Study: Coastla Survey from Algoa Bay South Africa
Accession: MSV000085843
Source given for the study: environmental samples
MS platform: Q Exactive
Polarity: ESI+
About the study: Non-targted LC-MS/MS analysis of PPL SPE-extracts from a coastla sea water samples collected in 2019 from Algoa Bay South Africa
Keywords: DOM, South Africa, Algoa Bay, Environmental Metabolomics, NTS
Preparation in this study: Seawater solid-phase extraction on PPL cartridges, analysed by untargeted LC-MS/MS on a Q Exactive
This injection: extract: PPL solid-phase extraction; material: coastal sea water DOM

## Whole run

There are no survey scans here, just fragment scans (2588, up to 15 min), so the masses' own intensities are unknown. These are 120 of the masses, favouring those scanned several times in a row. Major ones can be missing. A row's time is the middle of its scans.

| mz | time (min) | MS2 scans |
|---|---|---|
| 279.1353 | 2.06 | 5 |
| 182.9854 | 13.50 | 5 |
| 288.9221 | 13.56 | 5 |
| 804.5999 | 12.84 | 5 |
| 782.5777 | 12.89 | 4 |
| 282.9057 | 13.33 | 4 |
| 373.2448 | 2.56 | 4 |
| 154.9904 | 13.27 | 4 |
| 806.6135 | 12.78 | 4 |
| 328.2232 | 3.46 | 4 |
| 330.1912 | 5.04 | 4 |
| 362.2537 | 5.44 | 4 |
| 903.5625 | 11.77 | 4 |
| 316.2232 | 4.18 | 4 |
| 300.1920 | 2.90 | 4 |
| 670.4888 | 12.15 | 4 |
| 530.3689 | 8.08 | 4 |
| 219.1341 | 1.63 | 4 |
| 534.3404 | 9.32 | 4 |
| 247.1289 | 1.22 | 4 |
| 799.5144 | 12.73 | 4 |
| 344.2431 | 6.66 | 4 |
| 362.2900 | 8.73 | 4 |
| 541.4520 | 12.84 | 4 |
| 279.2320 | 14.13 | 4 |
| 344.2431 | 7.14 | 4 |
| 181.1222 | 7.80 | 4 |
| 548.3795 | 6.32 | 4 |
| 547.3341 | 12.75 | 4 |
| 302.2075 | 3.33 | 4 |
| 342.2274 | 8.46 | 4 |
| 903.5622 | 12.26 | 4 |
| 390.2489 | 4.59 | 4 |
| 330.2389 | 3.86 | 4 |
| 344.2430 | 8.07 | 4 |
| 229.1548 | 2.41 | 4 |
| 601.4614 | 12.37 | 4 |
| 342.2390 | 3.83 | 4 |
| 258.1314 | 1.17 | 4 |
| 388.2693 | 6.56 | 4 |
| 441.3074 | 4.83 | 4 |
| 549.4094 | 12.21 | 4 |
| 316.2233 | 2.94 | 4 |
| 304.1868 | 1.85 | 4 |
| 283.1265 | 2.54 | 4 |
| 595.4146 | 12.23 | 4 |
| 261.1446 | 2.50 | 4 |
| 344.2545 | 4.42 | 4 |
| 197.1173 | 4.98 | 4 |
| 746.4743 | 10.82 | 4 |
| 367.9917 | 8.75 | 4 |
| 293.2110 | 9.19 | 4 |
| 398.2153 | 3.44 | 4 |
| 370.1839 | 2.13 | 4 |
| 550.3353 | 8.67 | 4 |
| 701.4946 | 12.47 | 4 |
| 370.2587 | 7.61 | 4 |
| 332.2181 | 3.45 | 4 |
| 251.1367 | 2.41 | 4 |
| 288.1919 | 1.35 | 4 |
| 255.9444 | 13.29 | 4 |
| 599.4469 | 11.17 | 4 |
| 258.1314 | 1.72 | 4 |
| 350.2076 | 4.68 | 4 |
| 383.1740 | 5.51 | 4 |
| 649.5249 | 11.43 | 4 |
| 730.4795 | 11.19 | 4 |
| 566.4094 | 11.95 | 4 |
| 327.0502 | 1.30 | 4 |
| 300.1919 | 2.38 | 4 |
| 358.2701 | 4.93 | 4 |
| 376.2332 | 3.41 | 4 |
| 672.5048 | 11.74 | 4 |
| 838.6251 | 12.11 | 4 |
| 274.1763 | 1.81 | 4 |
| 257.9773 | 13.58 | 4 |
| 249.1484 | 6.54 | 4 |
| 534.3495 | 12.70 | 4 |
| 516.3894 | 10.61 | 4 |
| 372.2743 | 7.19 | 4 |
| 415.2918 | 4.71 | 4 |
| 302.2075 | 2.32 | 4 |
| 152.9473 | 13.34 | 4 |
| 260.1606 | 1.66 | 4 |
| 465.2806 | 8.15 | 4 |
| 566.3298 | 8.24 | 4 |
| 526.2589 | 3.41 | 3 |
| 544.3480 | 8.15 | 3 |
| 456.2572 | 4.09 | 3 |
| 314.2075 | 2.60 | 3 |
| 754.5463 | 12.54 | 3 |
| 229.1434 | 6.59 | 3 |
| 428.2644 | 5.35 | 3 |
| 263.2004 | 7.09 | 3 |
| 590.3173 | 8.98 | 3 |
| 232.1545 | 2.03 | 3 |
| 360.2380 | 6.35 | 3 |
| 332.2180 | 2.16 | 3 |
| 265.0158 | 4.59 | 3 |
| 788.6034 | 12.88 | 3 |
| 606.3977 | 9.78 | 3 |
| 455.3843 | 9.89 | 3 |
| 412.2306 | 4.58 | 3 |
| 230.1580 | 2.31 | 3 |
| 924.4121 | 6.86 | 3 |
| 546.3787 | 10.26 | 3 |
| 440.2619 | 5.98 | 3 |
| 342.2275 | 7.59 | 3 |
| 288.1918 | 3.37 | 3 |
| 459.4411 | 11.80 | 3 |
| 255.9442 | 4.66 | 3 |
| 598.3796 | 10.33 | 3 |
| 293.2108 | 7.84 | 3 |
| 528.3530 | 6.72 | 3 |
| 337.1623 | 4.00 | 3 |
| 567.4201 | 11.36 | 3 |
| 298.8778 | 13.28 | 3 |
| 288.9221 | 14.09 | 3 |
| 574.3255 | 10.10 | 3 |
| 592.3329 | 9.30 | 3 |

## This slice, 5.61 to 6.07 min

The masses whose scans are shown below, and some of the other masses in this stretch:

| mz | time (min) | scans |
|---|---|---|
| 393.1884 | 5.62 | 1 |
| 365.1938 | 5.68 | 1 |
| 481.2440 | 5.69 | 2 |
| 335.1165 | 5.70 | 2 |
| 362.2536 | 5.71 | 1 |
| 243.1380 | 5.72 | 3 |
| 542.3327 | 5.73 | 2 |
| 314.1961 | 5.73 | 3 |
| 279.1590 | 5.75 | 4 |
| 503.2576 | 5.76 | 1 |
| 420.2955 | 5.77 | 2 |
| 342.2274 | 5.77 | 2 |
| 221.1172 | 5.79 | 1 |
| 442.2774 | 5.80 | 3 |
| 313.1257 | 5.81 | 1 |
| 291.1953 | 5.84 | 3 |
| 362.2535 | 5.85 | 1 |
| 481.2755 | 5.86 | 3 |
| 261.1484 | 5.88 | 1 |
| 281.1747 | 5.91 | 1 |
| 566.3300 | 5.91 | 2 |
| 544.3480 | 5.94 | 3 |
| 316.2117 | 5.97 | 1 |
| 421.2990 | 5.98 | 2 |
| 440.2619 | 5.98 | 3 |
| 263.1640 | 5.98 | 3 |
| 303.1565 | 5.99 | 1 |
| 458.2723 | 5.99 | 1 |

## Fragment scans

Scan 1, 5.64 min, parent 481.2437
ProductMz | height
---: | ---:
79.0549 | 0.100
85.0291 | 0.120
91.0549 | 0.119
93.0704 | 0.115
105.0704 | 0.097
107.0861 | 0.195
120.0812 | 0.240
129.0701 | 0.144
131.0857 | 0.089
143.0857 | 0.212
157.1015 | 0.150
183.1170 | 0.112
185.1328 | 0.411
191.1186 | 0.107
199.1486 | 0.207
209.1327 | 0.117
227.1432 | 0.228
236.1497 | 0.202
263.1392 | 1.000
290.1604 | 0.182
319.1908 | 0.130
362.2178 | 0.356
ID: Neutral losses: C6H10O5 to 319.1908. Small ions: 157.1015 C12H13+, 143.0857 C11H11+, 131.0857 C10H11+, 129.0701 C10H9+, 120.0812 C8H10N+, 107.0861 C8H11+, 105.0704 C8H9+, 93.0704 C7H9+, 91.0549 C7H7+, 85.0291 C4H5O2+, 79.0549 C6H7+. Commonly read as 120.0812 (phenylalanine immonium), though other structures fit. Formula: undetermined. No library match.

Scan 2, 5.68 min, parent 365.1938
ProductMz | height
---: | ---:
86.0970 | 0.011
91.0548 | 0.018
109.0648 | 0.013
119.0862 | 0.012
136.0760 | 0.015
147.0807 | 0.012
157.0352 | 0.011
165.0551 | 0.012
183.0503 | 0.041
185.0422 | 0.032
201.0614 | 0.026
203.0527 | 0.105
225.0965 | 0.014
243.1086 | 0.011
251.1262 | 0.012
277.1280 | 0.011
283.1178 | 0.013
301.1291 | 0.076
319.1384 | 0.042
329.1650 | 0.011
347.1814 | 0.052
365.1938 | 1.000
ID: Small ions: 136.0760 C8H10NO+, 119.0862 C9H11+, 109.0648 C7H9O+, 91.0548 C7H7+, 86.0970 C5H12N+. Commonly read as 91.0548 (benzyl or tropylium), though other structures fit. Formula: undetermined. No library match.

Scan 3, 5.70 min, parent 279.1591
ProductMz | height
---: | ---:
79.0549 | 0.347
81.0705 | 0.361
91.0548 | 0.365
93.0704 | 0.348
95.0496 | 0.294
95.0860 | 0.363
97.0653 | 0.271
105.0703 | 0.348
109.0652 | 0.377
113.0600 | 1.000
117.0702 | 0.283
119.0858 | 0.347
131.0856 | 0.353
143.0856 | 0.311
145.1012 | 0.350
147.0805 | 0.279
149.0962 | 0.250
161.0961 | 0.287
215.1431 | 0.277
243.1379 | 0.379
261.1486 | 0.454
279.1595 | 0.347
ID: Composition C16H23O4+; not identified further.
Peaks:
  79.0549 = C6H7+
  81.0705 = C6H9+
  91.0548 = C7H7+
  93.0704 = C7H9+
  95.0496 = C6H7O+
  95.0860 = C7H11+
  97.0653 = C6H9O+
  105.0703 = C8H9+
  109.0652 = C7H9O+
  113.0600 = C6H9O2+
  117.0702 = C9H9+
  119.0858 = C9H11+
  131.0856 = C10H11+
  143.0856 = C11H11+
  145.1012 = C11H13+
  147.0805 = C10H11O+
  149.0962 = C10H13O+
  161.0961 = C11H13O+
  215.1431 = C15H19O+
  243.1379 = C16H19O2+
  261.1486 = C16H21O3+
  279.1595 = C16H23O4+ precursor

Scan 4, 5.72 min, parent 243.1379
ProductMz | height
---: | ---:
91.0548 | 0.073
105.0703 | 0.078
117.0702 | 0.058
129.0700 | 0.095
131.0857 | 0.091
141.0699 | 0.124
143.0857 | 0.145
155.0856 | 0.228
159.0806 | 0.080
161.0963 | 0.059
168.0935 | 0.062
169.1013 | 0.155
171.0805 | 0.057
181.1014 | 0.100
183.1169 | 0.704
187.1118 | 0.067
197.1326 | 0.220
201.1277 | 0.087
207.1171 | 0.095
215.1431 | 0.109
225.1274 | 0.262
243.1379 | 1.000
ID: Composition C16H19O2+; not identified further.
Peaks:
  91.0548 = C7H7+
  105.0703 = C8H9+
  117.0702 = C9H9+
  129.0700 = C10H9+
  131.0857 = C10H11+
  141.0699 = C11H9+
  143.0857 = C11H11+
  155.0856 = C12H11+
  159.0806 = C11H11O+
  161.0963 = C11H13O+
  169.1013 = C13H13+
  171.0805 = C12H11O+
  181.1014 = C14H13+
  183.1169 = C14H15+
  187.1118 = C13H15O+
  197.1326 = C15H17+
  201.1277 = C14H17O+
  207.1171 = C16H15+
  215.1431 = C15H19O+
  225.1274 = C16H17O+
  243.1379 = C16H19O2+ precursor

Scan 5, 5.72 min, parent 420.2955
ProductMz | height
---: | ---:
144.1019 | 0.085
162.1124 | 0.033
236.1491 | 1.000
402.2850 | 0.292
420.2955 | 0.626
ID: Formula only (level 4): C21H41NO7, [M+H]+.
Peaks:
  144.1019 = C7H14NO2+
  236.1491 = C10H22NO5+
  402.2850 = C21H40NO6+
  420.2955 = C21H42NO7+ precursor

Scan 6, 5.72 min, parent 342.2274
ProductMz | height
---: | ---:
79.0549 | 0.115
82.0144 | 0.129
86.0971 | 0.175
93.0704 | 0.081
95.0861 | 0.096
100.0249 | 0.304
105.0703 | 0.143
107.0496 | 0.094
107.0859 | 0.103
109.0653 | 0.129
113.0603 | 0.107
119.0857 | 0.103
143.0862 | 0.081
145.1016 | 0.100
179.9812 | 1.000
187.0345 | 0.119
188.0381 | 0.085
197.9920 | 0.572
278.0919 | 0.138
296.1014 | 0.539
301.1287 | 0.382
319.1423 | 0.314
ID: Ion C18H32NO5+, likely [M+NH4]+ of C18H28O5; structure open. Much of the strong signal is not assigned to this ion.

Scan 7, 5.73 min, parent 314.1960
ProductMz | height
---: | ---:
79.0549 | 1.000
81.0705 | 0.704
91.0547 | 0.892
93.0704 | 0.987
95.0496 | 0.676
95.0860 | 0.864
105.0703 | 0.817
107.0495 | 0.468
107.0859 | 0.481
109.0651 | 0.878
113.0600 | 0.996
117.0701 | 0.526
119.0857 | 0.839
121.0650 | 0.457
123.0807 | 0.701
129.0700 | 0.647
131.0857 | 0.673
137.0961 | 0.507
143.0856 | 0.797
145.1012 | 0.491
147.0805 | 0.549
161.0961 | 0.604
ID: Ion C16H28NO5+, likely [M+NH4]+ of C16H24O5; structure open.
Peaks:
  79.0549 = C6H7+
  81.0705 = C6H9+
  91.0547 = C7H7+
  93.0704 = C7H9+
  95.0496 = C6H7O+
  95.0860 = C7H11+
  105.0703 = C8H9+
  107.0495 = C7H7O+
  107.0859 = C8H11+
  109.0651 = C7H9O+
  113.0600 = C6H9O2+
  117.0701 = C9H9+
  119.0857 = C9H11+
  121.0650 = C8H9O+
  123.0807 = C8H11O+
  129.0700 = C10H9+
  131.0857 = C10H11+
  137.0961 = C9H13O+
  143.0856 = C11H11+
  145.1012 = C11H13+
  147.0805 = C10H11O+
  161.0961 = C11H13O+

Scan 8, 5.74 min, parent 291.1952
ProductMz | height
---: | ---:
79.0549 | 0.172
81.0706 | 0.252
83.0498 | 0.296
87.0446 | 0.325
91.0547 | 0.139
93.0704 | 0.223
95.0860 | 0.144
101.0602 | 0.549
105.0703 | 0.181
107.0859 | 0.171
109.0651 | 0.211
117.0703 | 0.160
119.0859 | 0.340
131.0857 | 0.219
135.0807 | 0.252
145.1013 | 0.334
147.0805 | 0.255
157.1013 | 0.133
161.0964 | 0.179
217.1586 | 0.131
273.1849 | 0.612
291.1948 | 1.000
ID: Composition C18H27O3+; not identified further.
Peaks:
  79.0549 = C6H7+
  81.0706 = C6H9+
  83.0498 = C5H7O+
  87.0446 = C4H7O2+
  91.0547 = C7H7+
  93.0704 = C7H9+
  95.0860 = C7H11+
  101.0602 = C5H9O2+
  105.0703 = C8H9+
  107.0859 = C8H11+
  109.0651 = C7H9O+
  117.0703 = C9H9+
  119.0859 = C9H11+
  131.0857 = C10H11+
  135.0807 = C9H11O+
  145.1013 = C11H13+
  147.0805 = C10H11O+
  157.1013 = C12H13+
  161.0964 = C11H13O+
  217.1586 = C15H21O+
  273.1849 = C18H25O2+
  291.1948 = C18H27O3+ precursor

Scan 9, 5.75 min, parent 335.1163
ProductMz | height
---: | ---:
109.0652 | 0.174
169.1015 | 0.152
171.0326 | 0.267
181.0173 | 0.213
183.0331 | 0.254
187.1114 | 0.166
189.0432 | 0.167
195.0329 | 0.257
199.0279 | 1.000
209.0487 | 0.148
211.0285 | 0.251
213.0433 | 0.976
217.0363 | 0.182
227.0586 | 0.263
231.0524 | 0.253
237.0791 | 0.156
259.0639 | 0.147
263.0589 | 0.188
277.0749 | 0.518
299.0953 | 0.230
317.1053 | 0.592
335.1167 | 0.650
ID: Neutral losses: H2O to 317.1053, 2 H2O to 299.0953. Small ions: 169.1015 C13H13+, 109.0652 C7H9O+. Tentative formulas, best first: C14H23O7S+ 0.16. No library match.

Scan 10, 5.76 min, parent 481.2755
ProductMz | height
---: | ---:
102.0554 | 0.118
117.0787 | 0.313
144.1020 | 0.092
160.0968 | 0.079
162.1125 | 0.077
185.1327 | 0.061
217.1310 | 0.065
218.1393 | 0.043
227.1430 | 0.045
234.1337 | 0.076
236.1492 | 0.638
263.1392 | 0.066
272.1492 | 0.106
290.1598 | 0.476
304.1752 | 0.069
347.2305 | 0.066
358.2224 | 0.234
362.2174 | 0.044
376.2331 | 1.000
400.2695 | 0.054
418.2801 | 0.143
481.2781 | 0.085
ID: Tentative formulas, best first: C21H41N2O10+ 0.62. Under C21H41N2O10+: peaks explained: 376.2331 C18H34NO7+, 362.2174 C17H32NO7+, 358.2224 C18H32NO6+, 304.1752 C14H26NO6+, 290.1598 C13H24NO6+, 272.1492 C13H22NO5+, 263.1392 C14H19N2O3+, 236.1492 C10H22NO5+, 234.1337 C10H20NO5+, 227.1430 C16H19O+, 218.1393 C10H20NO4+, 185.1327 C14H17+, 162.1125 C7H16NO3+, 160.0968 C7H14NO3+, 144.1020 C7H14NO2+, 102.0554 C4H8NO2+. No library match.

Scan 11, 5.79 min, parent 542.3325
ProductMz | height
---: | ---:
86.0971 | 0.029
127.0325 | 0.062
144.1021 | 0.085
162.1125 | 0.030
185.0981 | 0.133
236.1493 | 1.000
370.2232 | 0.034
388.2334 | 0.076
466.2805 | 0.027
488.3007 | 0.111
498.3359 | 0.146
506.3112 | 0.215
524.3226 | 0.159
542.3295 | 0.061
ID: Ion C28H48NO9+, likely [M+H]+ of C28H47NO9; structure open.
Peaks:
  144.1021 = C7H14NO2+
  236.1493 = C10H22NO5+
  388.2334 = C19H34NO7+
  488.3007 = C28H42NO6+
  506.3112 = C28H44NO7+
  524.3226 = C28H46NO8+
  542.3295 = C28H48NO9+ precursor

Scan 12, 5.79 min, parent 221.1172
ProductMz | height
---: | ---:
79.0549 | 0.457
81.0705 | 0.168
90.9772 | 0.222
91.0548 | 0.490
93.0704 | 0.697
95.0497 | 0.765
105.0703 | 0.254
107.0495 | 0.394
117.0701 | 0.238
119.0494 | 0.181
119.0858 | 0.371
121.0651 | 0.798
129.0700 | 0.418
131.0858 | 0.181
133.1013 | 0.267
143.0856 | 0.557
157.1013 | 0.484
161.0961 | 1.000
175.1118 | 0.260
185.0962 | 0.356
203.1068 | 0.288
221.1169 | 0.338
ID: Composition C13H17O3+; not identified further.
Peaks:
  79.0549 = C6H7+
  81.0705 = C6H9+
  91.0548 = C7H7+
  93.0704 = C7H9+
  95.0497 = C6H7O+
  105.0703 = C8H9+
  107.0495 = C7H7O+
  117.0701 = C9H9+
  119.0494 = C8H7O+
  119.0858 = C9H11+
  121.0651 = C8H9O+
  129.0700 = C10H9+
  131.0858 = C10H11+
  133.1013 = C10H13+
  143.0856 = C11H11+
  157.1013 = C12H13+
  161.0961 = C11H13O+
  175.1118 = C12H15O+
  185.0962 = C13H13O+
  203.1068 = C13H15O2+
  221.1169 = C13H17O3+ precursor

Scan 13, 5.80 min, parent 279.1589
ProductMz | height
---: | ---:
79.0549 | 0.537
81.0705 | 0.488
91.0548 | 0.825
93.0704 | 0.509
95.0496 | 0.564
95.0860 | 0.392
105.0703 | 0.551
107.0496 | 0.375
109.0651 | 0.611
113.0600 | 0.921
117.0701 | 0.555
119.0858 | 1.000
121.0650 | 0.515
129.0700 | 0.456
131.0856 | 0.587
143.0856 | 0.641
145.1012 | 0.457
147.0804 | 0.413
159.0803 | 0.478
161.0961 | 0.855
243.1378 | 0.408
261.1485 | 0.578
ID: Composition C16H23O4+; not identified further.
Peaks:
  79.0549 = C6H7+
  81.0705 = C6H9+
  91.0548 = C7H7+
  93.0704 = C7H9+
  95.0496 = C6H7O+
  95.0860 = C7H11+
  105.0703 = C8H9+
  107.0496 = C7H7O+
  109.0651 = C7H9O+
  113.0600 = C6H9O2+
  117.0701 = C9H9+
  119.0858 = C9H11+
  121.0650 = C8H9O+
  129.0700 = C10H9+
  131.0856 = C10H11+
  143.0856 = C11H11+
  145.1012 = C11H13+
  147.0804 = C10H11O+
  159.0803 = C11H11O+
  161.0961 = C11H13O+
  243.1378 = C16H19O2+
  261.1485 = C16H21O3+

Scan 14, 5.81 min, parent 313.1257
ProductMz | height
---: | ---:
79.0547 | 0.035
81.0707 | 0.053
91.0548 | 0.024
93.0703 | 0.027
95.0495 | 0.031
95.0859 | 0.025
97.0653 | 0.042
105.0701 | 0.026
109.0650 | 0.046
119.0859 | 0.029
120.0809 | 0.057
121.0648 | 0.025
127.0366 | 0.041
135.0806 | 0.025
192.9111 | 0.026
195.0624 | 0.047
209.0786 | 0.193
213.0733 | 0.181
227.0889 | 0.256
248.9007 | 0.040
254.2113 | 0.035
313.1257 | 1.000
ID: Small ions: 135.0806 C9H11O+, 121.0648 C8H9O+, 120.0809 C8H10N+, 119.0859 C9H11+, 109.0650 C7H9O+, 105.0701 C8H9+, 97.0653 C6H9O+, 95.0859 C7H11+, 95.0495 C6H7O+, 93.0703 C7H9+, 91.0548 C7H7+, 79.0547 C6H7+. Commonly read as 120.0809 (phenylalanine immonium), though other structures fit. Tentative formulas, best first: C13H22NaO7+ 0.28. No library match.

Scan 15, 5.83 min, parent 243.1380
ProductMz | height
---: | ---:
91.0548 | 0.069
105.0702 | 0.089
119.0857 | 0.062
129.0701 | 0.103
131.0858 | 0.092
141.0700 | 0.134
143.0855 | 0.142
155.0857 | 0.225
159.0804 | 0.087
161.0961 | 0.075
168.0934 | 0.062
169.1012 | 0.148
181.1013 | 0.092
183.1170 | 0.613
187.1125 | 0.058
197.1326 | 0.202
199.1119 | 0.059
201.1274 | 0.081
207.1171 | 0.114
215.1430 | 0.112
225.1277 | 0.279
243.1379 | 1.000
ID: Composition C16H19O2+; not identified further.
Peaks:
  91.0548 = C7H7+
  105.0702 = C8H9+
  119.0857 = C9H11+
  129.0701 = C10H9+
  131.0858 = C10H11+
  141.0700 = C11H9+
  143.0855 = C11H11+
  155.0857 = C12H11+
  159.0804 = C11H11O+
  161.0961 = C11H13O+
  168.0934 = C13H12+•
  169.1012 = C13H13+
  181.1013 = C14H13+
  183.1170 = C14H15+
  187.1125 = C13H15O+
  197.1326 = C15H17+
  199.1119 = C14H15O+
  201.1274 = C14H17O+
  207.1171 = C16H15+
  215.1430 = C15H19O+
  225.1277 = C16H17O+
  243.1379 = C16H19O2+ precursor

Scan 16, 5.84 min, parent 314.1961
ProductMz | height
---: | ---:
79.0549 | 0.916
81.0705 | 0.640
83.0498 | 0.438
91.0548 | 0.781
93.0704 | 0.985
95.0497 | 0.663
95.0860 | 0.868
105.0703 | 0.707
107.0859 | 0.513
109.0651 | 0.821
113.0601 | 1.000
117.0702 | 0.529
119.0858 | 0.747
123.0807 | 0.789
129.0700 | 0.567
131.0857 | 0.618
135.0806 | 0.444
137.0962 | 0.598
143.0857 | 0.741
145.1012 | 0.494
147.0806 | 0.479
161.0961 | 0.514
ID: Ion C16H28NO5+, likely [M+NH4]+ of C16H24O5; structure open.
Peaks:
  79.0549 = C6H7+
  81.0705 = C6H9+
  83.0498 = C5H7O+
  91.0548 = C7H7+
  93.0704 = C7H9+
  95.0497 = C6H7O+
  95.0860 = C7H11+
  105.0703 = C8H9+
  107.0859 = C8H11+
  109.0651 = C7H9O+
  113.0601 = C6H9O2+
  117.0702 = C9H9+
  119.0858 = C9H11+
  123.0807 = C8H11O+
  129.0700 = C10H9+
  131.0857 = C10H11+
  135.0806 = C9H11O+
  137.0962 = C9H13O+
  143.0857 = C11H11+
  145.1012 = C11H13+
  147.0806 = C10H11O+
  161.0961 = C11H13O+

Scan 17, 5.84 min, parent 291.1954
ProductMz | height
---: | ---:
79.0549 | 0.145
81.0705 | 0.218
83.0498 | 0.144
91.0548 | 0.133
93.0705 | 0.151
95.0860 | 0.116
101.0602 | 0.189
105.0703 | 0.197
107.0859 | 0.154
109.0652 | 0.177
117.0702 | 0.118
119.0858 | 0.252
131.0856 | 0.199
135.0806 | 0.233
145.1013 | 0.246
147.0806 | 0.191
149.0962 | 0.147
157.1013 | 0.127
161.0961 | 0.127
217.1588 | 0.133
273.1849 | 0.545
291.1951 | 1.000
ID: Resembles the [M+H-2H2O]+ spectrum of FA 18:2;O3 (m/z 293.2111); the precursor differs by -H2. (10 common, 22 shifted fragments) Ion formula C18H27O3+. The scaffold is a hypothesis.
Peaks:
  79.0549 = C6H7+
  81.0705 = C6H9+
  91.0548 = C7H7+
  93.0705 = C7H9+
  95.0860 = C7H11+
  105.0703 = C8H9+
  107.0859 = C8H11+
  109.0652 = C7H9O+
  117.0702 = C9H9+
  119.0858 = C9H11+
  131.0856 = C10H11+
  135.0806 = C9H11O+
  145.1013 = C11H13+
  147.0806 = C10H11O+
  149.0962 = C10H13O+
  157.1013 = C12H13+
  161.0961 = C11H13O+
  273.1849 = C18H25O2+
  291.1951 = C18H27O3+ precursor

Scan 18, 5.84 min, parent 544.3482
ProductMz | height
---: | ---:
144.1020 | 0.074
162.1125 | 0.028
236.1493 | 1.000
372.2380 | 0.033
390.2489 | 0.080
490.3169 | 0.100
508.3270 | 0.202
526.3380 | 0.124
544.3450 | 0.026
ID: Ion C28H50NO9+, likely [M+H]+ of C28H49NO9; structure open.
Peaks:
  144.1020 = C7H14NO2+
  236.1493 = C10H22NO5+
  390.2489 = C19H36NO7+
  490.3169 = C28H44NO6+
  508.3270 = C28H46NO7+
  526.3380 = C28H48NO8+
  544.3450 = C28H50NO9+ precursor

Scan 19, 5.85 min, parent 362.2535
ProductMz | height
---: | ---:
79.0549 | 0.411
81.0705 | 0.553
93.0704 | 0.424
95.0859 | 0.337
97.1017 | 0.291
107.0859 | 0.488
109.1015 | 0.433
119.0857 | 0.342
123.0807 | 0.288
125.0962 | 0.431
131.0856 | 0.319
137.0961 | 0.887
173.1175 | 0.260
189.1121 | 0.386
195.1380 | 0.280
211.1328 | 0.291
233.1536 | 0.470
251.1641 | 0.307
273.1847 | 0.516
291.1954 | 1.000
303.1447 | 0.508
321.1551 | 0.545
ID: Ion C18H36NO6+, likely [M+NH4]+ of C18H32O6; structure open.
Peaks:
  79.0549 = C6H7+
  81.0705 = C6H9+
  93.0704 = C7H9+
  95.0859 = C7H11+
  97.1017 = C7H13+
  107.0859 = C8H11+
  109.1015 = C8H13+
  119.0857 = C9H11+
  123.0807 = C8H11O+
  125.0962 = C8H13O+
  131.0856 = C10H11+
  137.0961 = C9H13O+
  173.1175 = C9H17O3+
  189.1121 = C9H17O4+
  195.1380 = C12H19O2+
  233.1536 = C15H21O2+
  251.1641 = C15H23O3+
  273.1847 = C18H25O2+
  291.1954 = C18H27O3+
Structure candidates for C18H32O6 [M+NH4]+, most likely first:
  delta14-10-PhytoF, CCC(O)C=CC1OC(C(O)CCCCCCCC(=O)O)CC1O (13%)
  delta14-9-PhytoF, CCC(O)C=CC(O)C1CC(O)C(CCCCCCCC(=O)O)O1 (9%)
  delta10-13-PhytoF, CCC1OC(C(O)C=CC(O)CCCCCCCC(=O)O)CC1O (4%)
  FA 18:2+4O, CCC(O)C1CC(O)C(C=CC(O)CCCCCCCC(=O)O)O1 (4%)
  none of these (70%)

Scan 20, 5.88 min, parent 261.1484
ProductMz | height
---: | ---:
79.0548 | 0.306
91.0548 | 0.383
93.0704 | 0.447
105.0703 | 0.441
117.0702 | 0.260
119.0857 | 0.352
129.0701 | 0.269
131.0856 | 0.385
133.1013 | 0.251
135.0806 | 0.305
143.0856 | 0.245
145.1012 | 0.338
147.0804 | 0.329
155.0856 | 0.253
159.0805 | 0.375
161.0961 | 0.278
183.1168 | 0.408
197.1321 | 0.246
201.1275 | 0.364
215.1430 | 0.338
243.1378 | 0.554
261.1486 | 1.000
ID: Composition C16H21O3+; not identified further.
Peaks:
  79.0548 = C6H7+
  91.0548 = C7H7+
  93.0704 = C7H9+
  105.0703 = C8H9+
  117.0702 = C9H9+
  119.0857 = C9H11+
  129.0701 = C10H9+
  131.0856 = C10H11+
  133.1013 = C10H13+
  135.0806 = C9H11O+
  143.0856 = C11H11+
  145.1012 = C11H13+
  147.0804 = C10H11O+
  155.0856 = C12H11+
  159.0805 = C11H11O+
  161.0961 = C11H13O+
  183.1168 = C14H15+
  197.1321 = C15H17+
  201.1275 = C14H17O+
  215.1430 = C15H19O+
  243.1378 = C16H19O2+
  261.1486 = C16H21O3+ precursor

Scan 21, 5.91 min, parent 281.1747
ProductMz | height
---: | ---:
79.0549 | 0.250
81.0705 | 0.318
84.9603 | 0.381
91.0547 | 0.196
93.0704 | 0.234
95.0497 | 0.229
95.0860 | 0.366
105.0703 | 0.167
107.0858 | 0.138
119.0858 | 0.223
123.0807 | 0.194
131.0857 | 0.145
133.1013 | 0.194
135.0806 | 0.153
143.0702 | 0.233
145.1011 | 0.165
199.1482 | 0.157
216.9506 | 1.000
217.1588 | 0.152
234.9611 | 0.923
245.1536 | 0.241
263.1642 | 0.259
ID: Composition C16H25O4+; not identified further.
Peaks:
  79.0549 = C6H7+
  81.0705 = C6H9+
  91.0547 = C7H7+
  93.0704 = C7H9+
  95.0497 = C6H7O+
  95.0860 = C7H11+
  105.0703 = C8H9+
  107.0858 = C8H11+
  119.0858 = C9H11+
  123.0807 = C8H11O+
  131.0857 = C10H11+
  133.1013 = C10H13+
  135.0806 = C9H11O+
  143.0702 = C7H11O3+
  145.1011 = C11H13+
  199.1482 = C15H19+
  217.1588 = C15H21O+
  245.1536 = C16H21O2+
  263.1642 = C16H23O3+

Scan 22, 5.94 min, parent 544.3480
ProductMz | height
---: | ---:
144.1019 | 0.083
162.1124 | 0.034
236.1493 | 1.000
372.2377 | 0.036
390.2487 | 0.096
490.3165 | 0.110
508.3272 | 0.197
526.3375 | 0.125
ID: Ion C28H50NO9+, likely [M+H]+ of C28H49NO9; structure open.
Peaks:
  144.1019 = C7H14NO2+
  236.1493 = C10H22NO5+
  390.2487 = C19H36NO7+
  490.3165 = C28H44NO6+
  508.3272 = C28H46NO7+
  526.3375 = C28H48NO8+

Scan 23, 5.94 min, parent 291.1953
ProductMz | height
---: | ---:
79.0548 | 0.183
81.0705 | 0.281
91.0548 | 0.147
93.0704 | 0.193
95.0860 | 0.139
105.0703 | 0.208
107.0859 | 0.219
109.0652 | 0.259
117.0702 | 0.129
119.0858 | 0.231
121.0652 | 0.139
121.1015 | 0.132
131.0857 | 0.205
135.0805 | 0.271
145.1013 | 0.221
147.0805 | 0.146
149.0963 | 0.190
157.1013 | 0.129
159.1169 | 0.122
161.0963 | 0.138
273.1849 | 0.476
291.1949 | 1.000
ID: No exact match. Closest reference: 8-[3-oxo-2-[(E)-pent-2-enyl]cyclopenten-1-yl]octanoic acid, CCC=CCC1=C(CCCCCCCC(=O)O)CCC1=O ([M+H]+ 293.2111), shifted by -2.0157 (-H2). 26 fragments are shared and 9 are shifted. So [M+H]+ of C18H26O3. Most simply two fewer hydrogens (one more ring or double bond), position undetermined. Treat the relationship as a lead only.
Peaks:
  79.0548 = C6H7+
  81.0705 = C6H9+
  91.0548 = C7H7+
  93.0704 = C7H9+
  95.0860 = C7H11+
  105.0703 = C8H9+
  107.0859 = C8H11+
  109.0652 = C7H9O+
  117.0702 = C9H9+
  119.0858 = C9H11+
  121.0652 = C8H9O+
  121.1015 = C9H13+
  131.0857 = C10H11+
  135.0805 = C9H11O+
  145.1013 = C11H13+
  147.0805 = C10H11O+
  149.0963 = C10H13O+
  157.1013 = C12H13+
  159.1169 = C12H15+
  161.0963 = C11H13O+
  273.1849 = C18H25O2+
  291.1949 = C18H27O3+ precursor

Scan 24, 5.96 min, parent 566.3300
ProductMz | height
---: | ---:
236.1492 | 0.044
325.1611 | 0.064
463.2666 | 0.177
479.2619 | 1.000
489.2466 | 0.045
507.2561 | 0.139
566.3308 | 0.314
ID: Elutes with scan 18, and the two masses fit one molecule, C28H49NO9, as [M+H]+ there and [M+Na]+ here. That would make the ion C28H49NNaO9+.
Peaks:
  236.1492 = C10H22NO5+
  463.2666 = C24H40NaO7+
  479.2619 = C24H40NaO8+
  507.2561 = C25H40NaO9+
  566.3308 = C28H49NNaO9+ precursor

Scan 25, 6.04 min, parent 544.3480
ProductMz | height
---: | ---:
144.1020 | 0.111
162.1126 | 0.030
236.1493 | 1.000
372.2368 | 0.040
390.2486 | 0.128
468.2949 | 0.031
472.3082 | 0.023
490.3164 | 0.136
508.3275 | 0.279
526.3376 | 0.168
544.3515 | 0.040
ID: Ion C28H50NO9+, likely [M+H]+ of C28H49NO9; structure open.
Peaks:
  144.1020 = C7H14NO2+
  236.1493 = C10H22NO5+
  390.2486 = C19H36NO7+
  490.3164 = C28H44NO6+
  508.3275 = C28H46NO7+
  526.3376 = C28H48NO8+
  544.3515 = C28H50NO9+ precursor

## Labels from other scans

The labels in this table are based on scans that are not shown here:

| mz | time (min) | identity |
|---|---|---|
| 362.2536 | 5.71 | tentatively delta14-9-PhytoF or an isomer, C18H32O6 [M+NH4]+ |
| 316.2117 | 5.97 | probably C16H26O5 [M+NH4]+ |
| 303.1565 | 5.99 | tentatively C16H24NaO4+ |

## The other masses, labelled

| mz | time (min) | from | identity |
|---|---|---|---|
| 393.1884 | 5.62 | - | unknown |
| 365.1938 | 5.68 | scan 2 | unknown |
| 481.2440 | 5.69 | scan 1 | unknown |
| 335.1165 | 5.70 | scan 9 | unknown |
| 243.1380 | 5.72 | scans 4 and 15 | C16H19O2+ |
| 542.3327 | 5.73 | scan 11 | probably C28H47NO9 [M+H]+ |
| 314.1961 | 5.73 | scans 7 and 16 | probably C16H24O5 [M+NH4]+ |
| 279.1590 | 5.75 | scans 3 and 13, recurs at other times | C16H23O4+ (perhaps background, or a peak's tail) |
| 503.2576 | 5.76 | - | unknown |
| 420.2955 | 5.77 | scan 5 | probably C21H41NO7 [M+H]+ |
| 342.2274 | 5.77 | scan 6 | probably C18H28O5 [M+NH4]+ (the spectrum may be mixed) |
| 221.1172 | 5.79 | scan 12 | C13H17O3+ |
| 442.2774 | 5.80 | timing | probably [M+Na]+ of the molecule that gives 420.2955 (C21H41NO7) |
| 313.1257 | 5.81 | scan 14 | unknown |
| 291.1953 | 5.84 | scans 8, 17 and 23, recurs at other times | probably C18H26O3 [M+H]+ (perhaps background, or a peak's tail) |
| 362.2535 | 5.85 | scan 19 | probably C18H32O6 [M+NH4]+ |
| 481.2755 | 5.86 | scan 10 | unknown |
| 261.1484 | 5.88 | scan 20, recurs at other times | C16H21O3+ (perhaps background, or a peak's tail) |
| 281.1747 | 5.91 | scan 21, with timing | probably [M+H-H2O]+ of the molecule that gives 316.2117 (C16H26O5) |
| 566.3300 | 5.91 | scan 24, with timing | probably [M+Na]+ of the molecule that gives 544.3480 (C28H49NO9) |
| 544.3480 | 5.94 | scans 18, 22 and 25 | probably C28H49NO9 [M+H]+ |
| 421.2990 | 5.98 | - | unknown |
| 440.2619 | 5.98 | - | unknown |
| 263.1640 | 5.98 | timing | probably [M+H-2H2O]+ of the molecule that gives 316.2117 (C16H26O5) |
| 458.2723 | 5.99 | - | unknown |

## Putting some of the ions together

- At 5.77 min, 2 masses probably come from one molecule, C21H41NO7: 420.2955 [M+H]+ and 442.2774 [M+Na]+.
- At 5.94 min, 2 masses probably come from one molecule, C28H49NO9: 544.3480 [M+H]+ and 566.3300 [M+Na]+.
- At 5.97 min, 3 masses probably come from one molecule, C16H26O5: 316.2117 [M+NH4]+, 281.1747 [M+H-H2O]+ and 263.1640 [M+H-2H2O]+.